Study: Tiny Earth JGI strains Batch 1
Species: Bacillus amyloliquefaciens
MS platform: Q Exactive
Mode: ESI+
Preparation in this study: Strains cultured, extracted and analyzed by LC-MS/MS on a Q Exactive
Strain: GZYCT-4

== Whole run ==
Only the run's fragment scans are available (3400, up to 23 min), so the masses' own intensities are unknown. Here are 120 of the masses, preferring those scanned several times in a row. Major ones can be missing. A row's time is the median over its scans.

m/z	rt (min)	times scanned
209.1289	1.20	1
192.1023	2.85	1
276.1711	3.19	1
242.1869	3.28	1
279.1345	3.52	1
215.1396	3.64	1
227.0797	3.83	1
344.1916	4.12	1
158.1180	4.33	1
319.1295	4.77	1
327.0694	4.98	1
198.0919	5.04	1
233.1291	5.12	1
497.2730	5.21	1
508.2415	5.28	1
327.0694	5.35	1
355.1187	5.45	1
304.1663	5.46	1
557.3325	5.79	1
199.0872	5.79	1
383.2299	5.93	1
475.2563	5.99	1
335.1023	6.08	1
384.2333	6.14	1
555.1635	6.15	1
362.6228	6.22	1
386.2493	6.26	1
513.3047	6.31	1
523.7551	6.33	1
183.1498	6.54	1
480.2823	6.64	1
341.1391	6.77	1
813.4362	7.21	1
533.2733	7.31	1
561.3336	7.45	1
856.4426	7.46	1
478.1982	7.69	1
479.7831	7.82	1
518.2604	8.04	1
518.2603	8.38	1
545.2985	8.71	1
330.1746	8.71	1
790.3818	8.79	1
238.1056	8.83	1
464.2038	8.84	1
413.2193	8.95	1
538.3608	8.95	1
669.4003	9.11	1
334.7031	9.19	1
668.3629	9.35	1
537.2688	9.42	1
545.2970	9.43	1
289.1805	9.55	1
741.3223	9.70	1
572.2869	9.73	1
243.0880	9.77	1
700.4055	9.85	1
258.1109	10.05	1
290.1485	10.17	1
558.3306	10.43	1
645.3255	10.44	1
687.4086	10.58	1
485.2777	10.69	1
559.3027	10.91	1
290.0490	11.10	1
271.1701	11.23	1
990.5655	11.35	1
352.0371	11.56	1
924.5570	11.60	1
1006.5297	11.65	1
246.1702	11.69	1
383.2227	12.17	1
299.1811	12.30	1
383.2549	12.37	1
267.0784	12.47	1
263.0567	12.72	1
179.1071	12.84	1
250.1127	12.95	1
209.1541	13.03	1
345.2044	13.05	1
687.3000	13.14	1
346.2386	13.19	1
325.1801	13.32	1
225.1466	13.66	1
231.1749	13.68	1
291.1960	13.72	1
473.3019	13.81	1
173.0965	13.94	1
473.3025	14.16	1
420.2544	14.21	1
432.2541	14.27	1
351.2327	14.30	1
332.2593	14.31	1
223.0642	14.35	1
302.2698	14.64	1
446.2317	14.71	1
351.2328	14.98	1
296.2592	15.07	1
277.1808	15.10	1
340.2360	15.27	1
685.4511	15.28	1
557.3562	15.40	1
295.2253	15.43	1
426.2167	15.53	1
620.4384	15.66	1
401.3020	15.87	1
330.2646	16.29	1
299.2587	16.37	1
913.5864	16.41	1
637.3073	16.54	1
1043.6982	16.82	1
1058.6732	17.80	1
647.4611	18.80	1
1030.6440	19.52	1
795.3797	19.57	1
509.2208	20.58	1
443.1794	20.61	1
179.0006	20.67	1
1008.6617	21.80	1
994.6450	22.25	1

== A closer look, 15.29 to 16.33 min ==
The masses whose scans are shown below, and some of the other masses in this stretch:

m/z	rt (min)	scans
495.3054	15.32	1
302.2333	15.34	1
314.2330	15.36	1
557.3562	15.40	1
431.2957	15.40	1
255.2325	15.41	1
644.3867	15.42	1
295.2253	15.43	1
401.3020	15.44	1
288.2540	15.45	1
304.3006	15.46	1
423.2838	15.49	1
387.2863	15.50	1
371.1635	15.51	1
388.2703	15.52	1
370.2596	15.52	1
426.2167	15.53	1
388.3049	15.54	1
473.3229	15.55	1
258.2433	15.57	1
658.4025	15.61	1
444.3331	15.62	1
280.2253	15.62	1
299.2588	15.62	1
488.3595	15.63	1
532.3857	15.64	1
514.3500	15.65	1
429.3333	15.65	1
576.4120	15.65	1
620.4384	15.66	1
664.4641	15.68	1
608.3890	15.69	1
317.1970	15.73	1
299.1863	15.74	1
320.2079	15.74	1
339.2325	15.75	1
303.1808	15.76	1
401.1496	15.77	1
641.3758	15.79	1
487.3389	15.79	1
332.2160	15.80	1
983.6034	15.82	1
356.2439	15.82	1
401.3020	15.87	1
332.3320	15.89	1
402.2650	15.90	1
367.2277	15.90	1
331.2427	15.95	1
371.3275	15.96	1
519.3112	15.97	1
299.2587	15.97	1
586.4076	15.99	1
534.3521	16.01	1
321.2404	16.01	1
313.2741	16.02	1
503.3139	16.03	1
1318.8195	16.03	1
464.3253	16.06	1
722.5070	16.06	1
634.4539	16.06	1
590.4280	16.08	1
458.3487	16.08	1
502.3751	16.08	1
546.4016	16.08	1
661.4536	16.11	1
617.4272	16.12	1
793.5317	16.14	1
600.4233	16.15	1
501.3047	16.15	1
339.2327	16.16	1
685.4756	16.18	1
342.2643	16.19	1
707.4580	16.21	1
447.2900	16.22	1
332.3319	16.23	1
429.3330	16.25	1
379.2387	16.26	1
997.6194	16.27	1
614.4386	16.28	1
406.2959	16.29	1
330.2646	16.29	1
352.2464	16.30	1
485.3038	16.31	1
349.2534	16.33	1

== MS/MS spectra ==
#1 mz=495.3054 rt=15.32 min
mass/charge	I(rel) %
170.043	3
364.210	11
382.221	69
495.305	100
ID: Likely formula C24H44N2O7 ([M+Na]+, ion C24H44N2NaO7+). Confidence 0.90. Class: Carboxylic acids and derivatives. Another ion of the same compound would help confirm this.
Fragment ions:
m/z 495.305 precursor
m/z 382.221 C18H33NNaO6+ (loss of C6H11NO)
m/z 364.210 C18H31NNaO5+ (loss of C6H13NO2)
m/z 170.043 C5H9NNaO4+

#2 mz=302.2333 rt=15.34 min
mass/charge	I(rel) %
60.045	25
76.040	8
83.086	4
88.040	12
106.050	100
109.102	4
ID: Neutral formula C16H31NO4 ([M+H]+); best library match Ser-C13:0, SMILES CCCCCCCCCCCCC(=O)NC(CO)C(=O)O. Branching and double-bond position are not determined by this spectrum.
Fragment ions:
m/z 109.102 C8H13+ (loss of C8H19NO4)
m/z 106.050 C3H8NO3+ (loss of C13H24O)
m/z 88.040 C3H6NO2+
m/z 83.086 C6H11+
m/z 60.045 C2H6NO+

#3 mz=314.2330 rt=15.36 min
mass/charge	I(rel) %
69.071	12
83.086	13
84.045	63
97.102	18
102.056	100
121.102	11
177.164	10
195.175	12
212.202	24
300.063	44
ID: The ion is C17H32NO4+. Confidence 1.00.
Fragment ions:
m/z 212.202 C13H26NO+ (loss of C4H6O3)
m/z 195.175 C13H23O+ (loss of C4H9NO3)
m/z 177.164 C13H21+ (loss of C4H11NO4)
m/z 121.102 C9H13+ (loss of C8H19NO4)
m/z 102.056 C4H8NO2+
m/z 97.102 C7H13+
m/z 84.045 C4H6NO+
m/z 83.086 C6H11+
m/z 69.071 C5H9+

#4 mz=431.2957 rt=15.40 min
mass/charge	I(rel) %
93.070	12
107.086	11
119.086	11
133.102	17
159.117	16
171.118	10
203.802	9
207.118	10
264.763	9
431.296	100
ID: Best ion formula, uncertain: C30H39O2+. Confidence 0.61.
Fragment ions:
m/z 431.296 precursor
m/z 207.118 C16H15+
m/z 171.118 C13H15+
m/z 159.117 C12H15+
m/z 133.102 C10H13+
m/z 119.086 C9H11+
m/z 107.086 C8H11+
m/z 93.070 C7H9+

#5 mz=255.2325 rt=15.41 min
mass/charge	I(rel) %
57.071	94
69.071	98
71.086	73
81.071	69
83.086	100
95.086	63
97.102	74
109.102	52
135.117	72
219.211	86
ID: The ion is C16H31O2+. Confidence 1.00. Class: Fatty Acyls.
Fragment ions:
m/z 219.211 C16H27+ (loss of 2 H2O)
m/z 135.117 C10H15+
m/z 109.102 C8H13+ (loss of C8H18O2)
m/z 97.102 C7H13+ (loss of C9H18O2)
m/z 95.086 C7H11+ (loss of C9H20O2)
m/z 83.086 C6H11+ (loss of C10H20O2)
m/z 81.071 C6H9+ (loss of C10H22O2)
m/z 71.086 C5H11+ (loss of C11H20O2)
m/z 69.071 C5H9+ (loss of C11H22O2)
m/z 57.071 C4H9+ (loss of C12H22O2)

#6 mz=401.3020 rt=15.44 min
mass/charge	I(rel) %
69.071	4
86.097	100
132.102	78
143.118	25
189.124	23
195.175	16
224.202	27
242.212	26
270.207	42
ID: Likely formula C21H40N2O5 ([M+H]+, ion C21H41N2O5+). Confidence 0.99.
Fragment ions:
m/z 270.207 C15H28NO3+ (loss of C6H13NO2)
m/z 242.212 C14H28NO2+ (loss of C7H13NO3)
m/z 224.202 C14H26NO+ (loss of C7H15NO4)
m/z 195.175 C13H23O+
m/z 189.124 C8H17N2O3+
m/z 143.118 C7H15N2O+
m/z 132.102 C6H14NO2+
m/z 86.097 C5H12N+
m/z 69.071 C5H9+

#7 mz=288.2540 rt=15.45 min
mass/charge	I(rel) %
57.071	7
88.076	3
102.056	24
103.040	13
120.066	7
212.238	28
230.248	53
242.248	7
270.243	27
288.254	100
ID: Likely formula C16H33NO3 ([M+H]+, ion C16H34NO3+). Confidence 0.97.
Fragment ions:
m/z 288.254 precursor
m/z 270.243 C16H32NO2+ (loss of H2O)
m/z 242.248 C15H32NO+ (loss of CH2O2)
m/z 230.248 C14H32NO+ (loss of C2H2O2)
m/z 212.238 C14H30N+ (loss of C2H4O3)
m/z 120.066 C4H10NO3+ (loss of C12H24)
m/z 103.040 C4H7O3+ (loss of C12H27N)
m/z 102.056 C4H8NO2+ (loss of C12H26O)
m/z 88.076 C4H10NO+
m/z 57.071 C4H9+

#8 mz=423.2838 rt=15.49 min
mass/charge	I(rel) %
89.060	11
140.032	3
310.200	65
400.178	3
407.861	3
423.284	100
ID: Elutes with scan 6, and together they fit one molecule, C21H40N2O5, as [M+H]+ there and [M+Na]+ here. So this ion is probably C21H40N2NaO5+.
Fragment ions:
m/z 423.284 precursor
m/z 310.200 C15H29NNaO4+ (loss of C6H11NO)
m/z 140.032 C4H7NNaO3+

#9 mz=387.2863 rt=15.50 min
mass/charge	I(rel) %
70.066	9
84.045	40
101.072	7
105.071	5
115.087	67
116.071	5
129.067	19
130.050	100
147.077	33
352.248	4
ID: Likely formula C20H38N2O5 ([M+H]+, ion C20H39N2O5+). Confidence 0.94.
Fragment ions:
m/z 147.077 C5H11N2O3+
m/z 130.050 C5H8NO3+
m/z 129.067 C5H9N2O2+
m/z 116.071 C5H10NO2+
m/z 115.087 C5H11N2O+
m/z 105.071 C8H9+
m/z 101.072 C4H9N2O+
m/z 84.045 C4H6NO+
m/z 70.066 C4H8N+

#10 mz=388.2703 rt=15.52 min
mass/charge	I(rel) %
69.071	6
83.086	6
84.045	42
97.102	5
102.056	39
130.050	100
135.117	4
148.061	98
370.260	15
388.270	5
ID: Likely formula C20H37NO6 ([M+H]+, ion C20H38NO6+). Confidence 0.99.
Fragment ions:
m/z 388.270 precursor
m/z 370.260 C20H36NO5+ (loss of H2O)
m/z 148.061 C5H10NO4+
m/z 135.117 C10H15+
m/z 130.050 C5H8NO3+
m/z 102.056 C4H8NO2+
m/z 97.102 C7H13+
m/z 84.045 C4H6NO+
m/z 83.086 C6H11+
m/z 69.071 C5H9+

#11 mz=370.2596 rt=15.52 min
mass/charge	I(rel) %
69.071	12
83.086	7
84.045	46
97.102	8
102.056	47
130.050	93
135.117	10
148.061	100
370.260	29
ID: Elutes with scan 10, and the two masses fit one molecule, C20H37NO6, as [M+H]+ there and [M+H-H2O]+ here. The ion is then C20H36NO5+.
Fragment ions:
m/z 370.260 precursor
m/z 148.061 C5H10NO4+
m/z 135.117 C10H15+
m/z 130.050 C5H8NO3+
m/z 102.056 C4H8NO2+
m/z 97.102 C7H13+
m/z 84.045 C4H6NO+
m/z 83.086 C6H11+
m/z 69.071 C5H9+

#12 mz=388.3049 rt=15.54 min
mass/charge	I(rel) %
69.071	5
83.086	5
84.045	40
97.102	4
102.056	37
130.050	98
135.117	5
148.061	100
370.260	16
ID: Small ions: 148.061 C5H10NO4+, 130.050 C5H8NO3+, 102.056 C4H8NO2+, 84.045 C4H6NO+, 83.086 C6H11+.

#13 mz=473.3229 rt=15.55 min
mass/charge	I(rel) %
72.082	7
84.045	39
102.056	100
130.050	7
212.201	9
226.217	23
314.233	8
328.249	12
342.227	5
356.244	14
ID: Likely formula C24H44N2O7 ([M+H]+, ion C24H45N2O7+). Confidence 0.99.
Possible structures for C24H44N2O7 [M+H]+ (probability):
CCCCCCCCCCCC(O)CC(=O)NC(CCC(=O)O)C(=O)NC(C(=O)O)C(C)C (in silico), p=0.14
CCCCCCCCCCCC(O)CC(=O)NC(C(=O)NC(CCC(=O)O)C(=O)O)C(C)C (in silico), p=0.03
other, p=0.83
Fragment ions:
m/z 356.244 C19H34NO5+ (loss of C5H11NO2)
m/z 328.249 C18H34NO4+ (loss of C6H11NO3)
m/z 226.217 C14H28NO+
m/z 212.201 C13H26NO+
m/z 130.050 C5H8NO3+
m/z 102.056 C4H8NO2+
m/z 84.045 C4H6NO+
m/z 72.082 C4H10N+

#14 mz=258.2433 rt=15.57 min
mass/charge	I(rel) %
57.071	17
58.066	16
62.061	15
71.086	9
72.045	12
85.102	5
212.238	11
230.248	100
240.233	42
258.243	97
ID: Likely formula C15H31NO2 ([M+H]+, ion C15H32NO2+). Confidence 0.93.
Possible structures for C15H31NO2 [M+H]+ (probability):
CCCCCCCCCCCCN(C=O)CCO (in silico), p=0.20
other, p=0.80
Fragment ions:
m/z 258.243 precursor
m/z 240.233 C15H30NO+ (loss of H2O)
m/z 230.248 C14H32NO+ (loss of CO)
m/z 212.238 C14H30N+ (loss of CH2O2)
m/z 85.102 C6H13+ (loss of C9H19NO2)
m/z 72.045 C3H6NO+ (loss of C12H26O)
m/z 71.086 C5H11+ (loss of C10H21NO2)
m/z 62.061 C2H8NO+ (loss of C13H24O)
m/z 58.066 C3H8N+
m/z 57.071 C4H9+

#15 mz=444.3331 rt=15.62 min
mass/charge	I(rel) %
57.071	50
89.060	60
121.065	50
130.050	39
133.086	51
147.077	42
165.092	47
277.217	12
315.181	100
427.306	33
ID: The ion is C24H46NO6+. Confidence 1.00. Class: Benzene and substituted derivatives.
Fragment ions:
m/z 315.181 C16H27O6+ (loss of C8H19N)
m/z 165.092 C10H13O2+
m/z 121.065 C8H9O+
m/z 57.071 C4H9+

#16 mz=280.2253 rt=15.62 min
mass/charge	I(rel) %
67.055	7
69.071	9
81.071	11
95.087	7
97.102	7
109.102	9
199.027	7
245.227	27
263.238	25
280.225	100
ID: Elutes with scan 14, and together they fit one molecule, C15H31NO2, as [M+H]+ there and [M+Na]+ here. So this ion is probably C15H31NNaO2+.

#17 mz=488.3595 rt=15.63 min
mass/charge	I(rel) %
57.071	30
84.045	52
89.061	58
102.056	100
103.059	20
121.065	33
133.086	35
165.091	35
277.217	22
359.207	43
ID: The ion is C26H50NO7+. Confidence 1.00. Class: Benzene and substituted derivatives.
Fragment ions:
m/z 359.207 C18H31O7+ (loss of C8H19N)
m/z 165.091 C10H13O2+
m/z 121.065 C8H9O+
m/z 57.071 C4H9+

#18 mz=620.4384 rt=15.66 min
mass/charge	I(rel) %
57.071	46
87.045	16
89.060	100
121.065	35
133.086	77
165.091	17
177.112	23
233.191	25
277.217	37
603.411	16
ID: Likely formula C32H58O10 ([M+NH4]+, ion C32H62NO10+). Confidence 0.99.
Possible structures for C32H58O10 [M+NH4]+ (probability):
Igepal CA, CC(C)(C)CC(C)(C)c1ccc(OCCOCCOCCOCCOCCOCCOCCOCCOCCO)cc1, p=0.48
CCCCCCCCc1ccc(OCCOCCOCCOCCOCCOCCOCCOCCOCCO)cc1, p=0.10
other, p=0.42
Fragment ions:
m/z 603.411 C32H59O10+ (loss of NH3)
m/z 277.217 C18H29O2+
m/z 233.191 C16H25O+
m/z 177.112 C8H17O4+
m/z 165.091 C10H13O2+
m/z 133.086 C6H13O3+
m/z 121.065 C8H9O+
m/z 89.060 C4H9O2+
m/z 87.045 C4H7O2+
m/z 57.071 C4H9+

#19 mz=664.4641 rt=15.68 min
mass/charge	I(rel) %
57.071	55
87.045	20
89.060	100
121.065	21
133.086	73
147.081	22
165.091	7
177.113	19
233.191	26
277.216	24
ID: Likely formula C34H62O11 ([M+NH4]+, ion C34H66NO11+). Confidence 0.96.
Possible structures for C34H62O11 [M+NH4]+ (probability):
Oxtoxynol-10, CC(C)(C)CC(C)(C)c1ccc(OCCOCCOCCOCCOCCOCCOCCOCCOCCOCCO)cc1, p=0.48
CCCCCCCCc1ccc(OCCOCCOCCOCCOCCOCCOCCOCCOCCOCCO)cc1, p=0.10
other, p=0.42
Fragment ions:
m/z 277.216 C18H29O2+
m/z 233.191 C16H25O+
m/z 177.113 C8H17O4+
m/z 165.091 C10H13O2+
m/z 147.081 C10H11O+
m/z 133.086 C6H13O3+
m/z 121.065 C8H9O+
m/z 89.060 C4H9O2+
m/z 87.045 C4H7O2+
m/z 57.071 C4H9+

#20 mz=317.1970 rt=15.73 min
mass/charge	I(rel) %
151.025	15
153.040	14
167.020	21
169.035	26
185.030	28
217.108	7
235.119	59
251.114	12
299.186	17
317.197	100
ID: Neutral losses: H2O to 299.186.

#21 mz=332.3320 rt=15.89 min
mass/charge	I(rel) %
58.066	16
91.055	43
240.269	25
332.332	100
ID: [M]+ of C23H42N: Benzyl-dimethyl-tetradecylammonium, CCCCCCCCCCCCCC[N+](C)(C)Cc1ccccc1, or an isomer much like it. Confidence 0.97.
Fragment ions:
m/z 332.332 precursor
m/z 240.269 C16H34N+ (loss of C7H8)
m/z 91.055 C7H7+
m/z 58.066 C3H8N+

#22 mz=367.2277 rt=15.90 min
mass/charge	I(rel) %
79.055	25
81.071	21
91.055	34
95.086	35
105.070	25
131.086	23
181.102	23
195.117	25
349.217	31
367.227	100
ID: The ion is C24H31O3+. Confidence 1.00.
Fragment ions:
m/z 367.227 precursor
m/z 349.217 C24H29O2+ (loss of H2O)
m/z 195.117 C15H15+ (loss of C9H16O3)
m/z 181.102 C14H13+ (loss of C10H18O3)
m/z 131.086 C10H11+
m/z 105.070 C8H9+
m/z 95.086 C7H11+
m/z 91.055 C7H7+
m/z 81.071 C6H9+
m/z 79.055 C6H7+

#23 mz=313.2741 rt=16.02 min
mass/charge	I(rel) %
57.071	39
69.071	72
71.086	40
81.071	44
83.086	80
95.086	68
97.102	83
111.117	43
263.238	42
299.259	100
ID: The ion is C19H37O3+. Confidence 1.00. Class: Fatty Acyls.
Fragment ions:
m/z 299.259 C18H35O3+ (loss of CH2)
m/z 263.238 C18H31O+
m/z 111.117 C8H15+
m/z 97.102 C7H13+
m/z 95.086 C7H11+
m/z 83.086 C6H11+
m/z 81.071 C6H9+
m/z 71.086 C5H11+
m/z 69.071 C5H9+
m/z 57.071 C4H9+

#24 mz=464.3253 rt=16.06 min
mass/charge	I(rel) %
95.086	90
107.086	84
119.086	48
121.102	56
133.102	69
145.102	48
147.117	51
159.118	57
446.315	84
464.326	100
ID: Best ion formula, uncertain: C31H43O3+. What was isolated is the M+1 isotope of that ion. Confidence 0.79.

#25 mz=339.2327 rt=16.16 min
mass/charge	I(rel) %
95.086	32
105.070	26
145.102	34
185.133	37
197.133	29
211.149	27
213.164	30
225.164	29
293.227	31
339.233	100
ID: The ion is C23H31O2+. Confidence 0.98.
Fragment ions:
m/z 339.233 precursor
m/z 293.227 C22H29+ (loss of CH2O2)
m/z 225.164 C17H21+ (loss of C6H10O2)
m/z 213.164 C16H21+ (loss of C7H10O2)
m/z 211.149 C16H19+ (loss of C7H12O2)
m/z 197.133 C15H17+ (loss of C8H14O2)
m/z 185.133 C14H17+ (loss of C9H14O2)
m/z 145.102 C11H13+ (loss of C12H18O2)
m/z 105.070 C8H9+
m/z 95.086 C7H11+

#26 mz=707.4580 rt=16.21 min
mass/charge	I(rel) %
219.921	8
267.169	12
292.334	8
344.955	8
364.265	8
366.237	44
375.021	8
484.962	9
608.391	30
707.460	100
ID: Likely formula C35H64N4O9 ([M+Na]+, ion C35H64N4NaO9+). Another ion of the same compound would help confirm this. Confidence 0.92.
Fragment ions:
m/z 707.460 precursor
m/z 366.237 C17H33N3NaO4+
m/z 364.265 C25H34NO+
m/z 267.169 C12H24N2NaO3+

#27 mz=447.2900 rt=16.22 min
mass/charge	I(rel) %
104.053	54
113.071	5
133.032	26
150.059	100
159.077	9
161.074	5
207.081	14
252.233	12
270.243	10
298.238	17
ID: Likely formula C22H42N2O5S ([M+H]+, ion C22H43N2O5S+). Confidence 0.99.
Possible structures for C22H42N2O5S [M+H]+ (probability):
CCCCCCCCCCCCC(O)CC(=O)NCC(=O)NC(CCSC)C(=O)O (in silico), p=0.24
other, p=0.76
Fragment ions:
m/z 270.243 C16H32NO2+ (loss of C6H11NO3S)
m/z 252.233 C16H30NO+ (loss of C6H13NO4S)
m/z 161.074 C6H13N2OS+
m/z 159.077 C6H11N2O3+
m/z 150.059 C5H12NO2S+
m/z 133.032 C5H9O2S+
m/z 113.071 C5H9N2O+
m/z 104.053 C4H10NS+

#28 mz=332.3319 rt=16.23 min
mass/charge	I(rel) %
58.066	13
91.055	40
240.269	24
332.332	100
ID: [M]+ of C23H42N: Benzyl-dimethyl-tetradecylammonium, CCCCCCCCCCCCCC[N+](C)(C)Cc1ccccc1, or an isomer much like it. Confidence 0.97.
Fragment ions:
m/z 332.332 precursor
m/z 240.269 C16H34N+ (loss of C7H8)
m/z 91.055 C7H7+
m/z 58.066 C3H8N+

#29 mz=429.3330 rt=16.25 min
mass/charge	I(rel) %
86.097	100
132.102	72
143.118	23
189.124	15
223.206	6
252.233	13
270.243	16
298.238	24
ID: Likely formula C23H44N2O5 ([M+H]+, ion C23H45N2O5+). Confidence 0.99.
Fragment ions:
m/z 298.238 C17H32NO3+ (loss of C6H13NO2)
m/z 270.243 C16H32NO2+ (loss of C7H13NO3)
m/z 252.233 C16H30NO+ (loss of C7H15NO4)
m/z 223.206 C15H27O+
m/z 189.124 C8H17N2O3+
m/z 143.118 C7H15N2O+
m/z 132.102 C6H14NO2+
m/z 86.097 C5H12N+

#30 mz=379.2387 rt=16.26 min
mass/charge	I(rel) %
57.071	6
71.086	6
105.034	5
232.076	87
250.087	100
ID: Octocrylene, CCCCC(CC)COC(=O)C(C#N)=C(c1ccccc1)c1ccccc1; C24H27NO2, [M+NH4]+. No standard was run. Confidence 0.96.
Possible structures for C24H27NO2 [M+NH4]+ (probability):
Octocrylene, CCCCC(CC)COC(=O)C(C#N)=C(c1ccccc1)c1ccccc1, p=0.96
other, p=0.04
Fragment ions:
m/z 250.087 C16H12NO2+ from *OC(=O)C(C#N)=C(c1ccccc1)c1ccccc1
m/z 105.034 C7H5O+
m/z 71.086 C5H11+
m/z 57.071 C4H9+ from *CCCC

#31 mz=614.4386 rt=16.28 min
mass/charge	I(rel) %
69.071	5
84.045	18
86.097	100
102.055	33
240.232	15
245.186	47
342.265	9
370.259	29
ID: Likely formula C32H59N3O8 ([M+H]+, ion C32H60N3O8+). Confidence 0.98.
Fragment ions:
m/z 370.259 C20H36NO5+
m/z 342.265 C19H36NO4+
m/z 245.186 C12H25N2O3+
m/z 240.232 C15H30NO+
m/z 102.055 C4H8NO2+
m/z 86.097 C5H12N+
m/z 84.045 C4H6NO+
m/z 69.071 C5H9+

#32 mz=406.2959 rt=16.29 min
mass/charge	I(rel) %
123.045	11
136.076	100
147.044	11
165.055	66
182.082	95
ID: Neutral formula C24H39NO4 ([M+H]+); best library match Tyr-C15:0, SMILES CCCCCCCCCCCCCCC(=O)NC(Cc1ccc(O)cc1)C(=O)O. Branching and double-bond position are not determined by this spectrum.
Fragment ions:
m/z 182.082 C9H12NO3+
m/z 165.055 C9H9O3+
m/z 147.044 C9H7O2+
m/z 136.076 C8H10NO+
m/z 123.045 C7H7O2+

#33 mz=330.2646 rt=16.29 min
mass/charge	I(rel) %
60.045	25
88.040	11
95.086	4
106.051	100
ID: Likely formula C18H35NO4 ([M+H]+, ion C18H36NO4+). Confidence 1.00.
Fragment ions:
m/z 106.051 C3H8NO3+
m/z 95.086 C7H11+
m/z 88.040 C3H6NO2+
m/z 60.045 C2H6NO+

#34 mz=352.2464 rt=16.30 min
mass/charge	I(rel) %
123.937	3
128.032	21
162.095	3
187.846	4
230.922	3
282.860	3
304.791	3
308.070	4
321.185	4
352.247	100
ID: Elutes with scan 33, and together they fit one molecule, C18H35NO4, as [M+H]+ there and [M+Na]+ here. The ion is then C18H35NNaO4+.

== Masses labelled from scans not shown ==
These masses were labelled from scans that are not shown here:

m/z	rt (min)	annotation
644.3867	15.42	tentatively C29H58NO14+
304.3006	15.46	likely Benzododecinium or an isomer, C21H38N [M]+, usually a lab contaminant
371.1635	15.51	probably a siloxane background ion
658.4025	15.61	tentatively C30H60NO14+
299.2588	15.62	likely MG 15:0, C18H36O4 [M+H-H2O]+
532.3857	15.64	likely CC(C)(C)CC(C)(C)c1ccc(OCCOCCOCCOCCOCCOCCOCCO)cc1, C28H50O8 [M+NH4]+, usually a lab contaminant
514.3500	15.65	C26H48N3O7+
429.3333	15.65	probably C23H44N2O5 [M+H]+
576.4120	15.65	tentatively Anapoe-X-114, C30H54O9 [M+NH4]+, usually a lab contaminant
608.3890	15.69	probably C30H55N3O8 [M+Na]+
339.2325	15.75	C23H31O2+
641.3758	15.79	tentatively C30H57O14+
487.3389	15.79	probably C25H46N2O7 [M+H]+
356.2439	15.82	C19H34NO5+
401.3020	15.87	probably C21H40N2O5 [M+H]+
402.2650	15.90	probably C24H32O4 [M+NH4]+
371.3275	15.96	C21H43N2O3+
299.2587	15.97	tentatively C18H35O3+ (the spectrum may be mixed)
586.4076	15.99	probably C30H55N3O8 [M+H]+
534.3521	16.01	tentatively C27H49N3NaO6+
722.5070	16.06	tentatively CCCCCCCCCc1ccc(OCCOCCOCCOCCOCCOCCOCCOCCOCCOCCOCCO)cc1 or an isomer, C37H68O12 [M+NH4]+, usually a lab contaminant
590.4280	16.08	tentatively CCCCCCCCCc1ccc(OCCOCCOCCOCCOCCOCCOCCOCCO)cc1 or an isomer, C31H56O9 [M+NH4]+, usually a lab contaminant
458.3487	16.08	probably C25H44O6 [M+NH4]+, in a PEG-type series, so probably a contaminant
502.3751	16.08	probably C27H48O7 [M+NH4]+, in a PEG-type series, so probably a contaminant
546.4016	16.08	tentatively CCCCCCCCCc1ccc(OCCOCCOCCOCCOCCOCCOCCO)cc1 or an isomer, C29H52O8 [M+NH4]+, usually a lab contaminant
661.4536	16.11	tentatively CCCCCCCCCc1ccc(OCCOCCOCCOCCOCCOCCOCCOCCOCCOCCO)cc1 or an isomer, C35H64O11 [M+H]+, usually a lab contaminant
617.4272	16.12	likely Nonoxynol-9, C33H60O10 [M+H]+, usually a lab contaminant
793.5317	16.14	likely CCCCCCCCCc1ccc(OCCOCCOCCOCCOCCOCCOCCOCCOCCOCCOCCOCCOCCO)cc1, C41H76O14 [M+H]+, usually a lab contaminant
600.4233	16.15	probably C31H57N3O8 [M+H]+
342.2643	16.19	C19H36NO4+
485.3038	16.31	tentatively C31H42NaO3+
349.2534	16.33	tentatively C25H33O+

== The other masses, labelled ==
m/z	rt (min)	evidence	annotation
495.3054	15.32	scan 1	probably C24H44N2O7 [M+Na]+
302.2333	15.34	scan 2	putatively Ser-C13:0 or an isomer, C16H31NO4 [M+H]+
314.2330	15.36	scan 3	C17H32NO4+
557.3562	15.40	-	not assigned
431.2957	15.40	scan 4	tentatively C30H39O2+
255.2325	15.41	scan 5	C16H31O2+
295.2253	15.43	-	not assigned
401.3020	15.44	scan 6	probably C21H40N2O5 [M+H]+
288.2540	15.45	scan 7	probably C16H33NO3 [M+H]+
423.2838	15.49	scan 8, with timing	probably [M+Na]+ of the molecule that gives 401.3020 (C21H40N2O5)
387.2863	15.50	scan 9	probably C20H38N2O5 [M+H]+
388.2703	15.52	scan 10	probably C20H37NO6 [M+H]+
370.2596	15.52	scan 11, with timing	probably [M+H-H2O]+ of the molecule that gives 388.2703 (C20H37NO6)
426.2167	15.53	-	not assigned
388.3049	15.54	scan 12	not assigned
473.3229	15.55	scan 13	probably C24H44N2O7 [M+H]+
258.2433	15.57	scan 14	probably C15H31NO2 [M+H]+
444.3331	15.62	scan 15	C24H46NO6+, in a PEG-type series, so probably a contaminant
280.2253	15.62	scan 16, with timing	probably [M+Na]+ of the molecule that gives 258.2433 (C15H31NO2)
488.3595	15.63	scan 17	C26H50NO7+, in a PEG-type series, so probably a contaminant
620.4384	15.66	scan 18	probably C32H58O10 [M+NH4]+, in a PEG-type series, so probably a contaminant
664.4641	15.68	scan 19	probably C34H62O11 [M+NH4]+, in a PEG-type series, so probably a contaminant
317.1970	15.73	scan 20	not assigned
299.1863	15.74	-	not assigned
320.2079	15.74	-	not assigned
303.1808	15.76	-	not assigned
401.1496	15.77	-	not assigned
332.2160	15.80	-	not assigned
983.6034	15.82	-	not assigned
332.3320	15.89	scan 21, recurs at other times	Benzyl-dimethyl-tetradecylammonium or an isomer, C23H42N [M]+, usually a lab contaminant (perhaps background, or a peak's tail)
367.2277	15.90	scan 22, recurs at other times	C24H31O3+ (perhaps background, or a peak's tail)
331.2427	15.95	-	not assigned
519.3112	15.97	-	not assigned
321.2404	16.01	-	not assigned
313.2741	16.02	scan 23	C19H37O3+
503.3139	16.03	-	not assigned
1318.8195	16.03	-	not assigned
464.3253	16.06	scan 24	perhaps an isotope peak of C31H43O3+
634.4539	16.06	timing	probably [M+NH4]+ of the molecule that gives 617.4272 (likely Nonoxynol-9), usually a lab contaminant
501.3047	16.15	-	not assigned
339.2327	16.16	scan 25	C23H31O2+
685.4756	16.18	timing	probably [M+H]+ of the molecule that gives 707.4580 (C35H64N4O9)
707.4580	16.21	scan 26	probably C35H64N4O9 [M+Na]+
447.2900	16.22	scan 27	probably C22H42N2O5S [M+H]+
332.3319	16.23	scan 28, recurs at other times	Benzyl-dimethyl-tetradecylammonium or an isomer, C23H42N [M]+, usually a lab contaminant (perhaps background, or a peak's tail)
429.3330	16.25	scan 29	probably C23H44N2O5 [M+H]+
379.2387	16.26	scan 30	Octocrylene, C24H27NO2 [M+NH4]+, usually a lab contaminant
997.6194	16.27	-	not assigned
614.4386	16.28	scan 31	probably C32H59N3O8 [M+H]+
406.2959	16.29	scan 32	putatively Tyr-C15:0 or an isomer, C24H39NO4 [M+H]+
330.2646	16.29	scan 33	probably C18H35NO4 [M+H]+
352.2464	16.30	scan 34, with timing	probably [M+Na]+ of the molecule that gives 330.2646 (C18H35NO4)

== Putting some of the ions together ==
- At 15.44 min, 2 masses probably come from one molecule, C21H40N2O5: 401.3020 [M+H]+ and 423.2838 [M+Na]+.
- At 15.52 min, 2 masses probably come from one molecule, C20H37NO6: 388.2703 [M+H]+ and 370.2596 [M+H-H2O]+.
- At 15.57 min, 2 masses probably come from one molecule, C15H31NO2: 258.2433 [M+H]+ and 280.2253 [M+Na]+.
- At 16.12 min, 2 masses probably come from one molecule, likely Nonoxynol-9 (C33H60O10), usually a lab contaminant: 617.4272 [M+H]+ and 634.4539 [M+NH4]+.
- At 16.21 min, 2 masses probably come from one molecule, C35H64N4O9: 707.4580 [M+Na]+ and 685.4756 [M+H]+.
- At 16.29 min, 2 masses probably come from one molecule, C18H35NO4: 330.2646 [M+H]+ and 352.2464 [M+Na]+.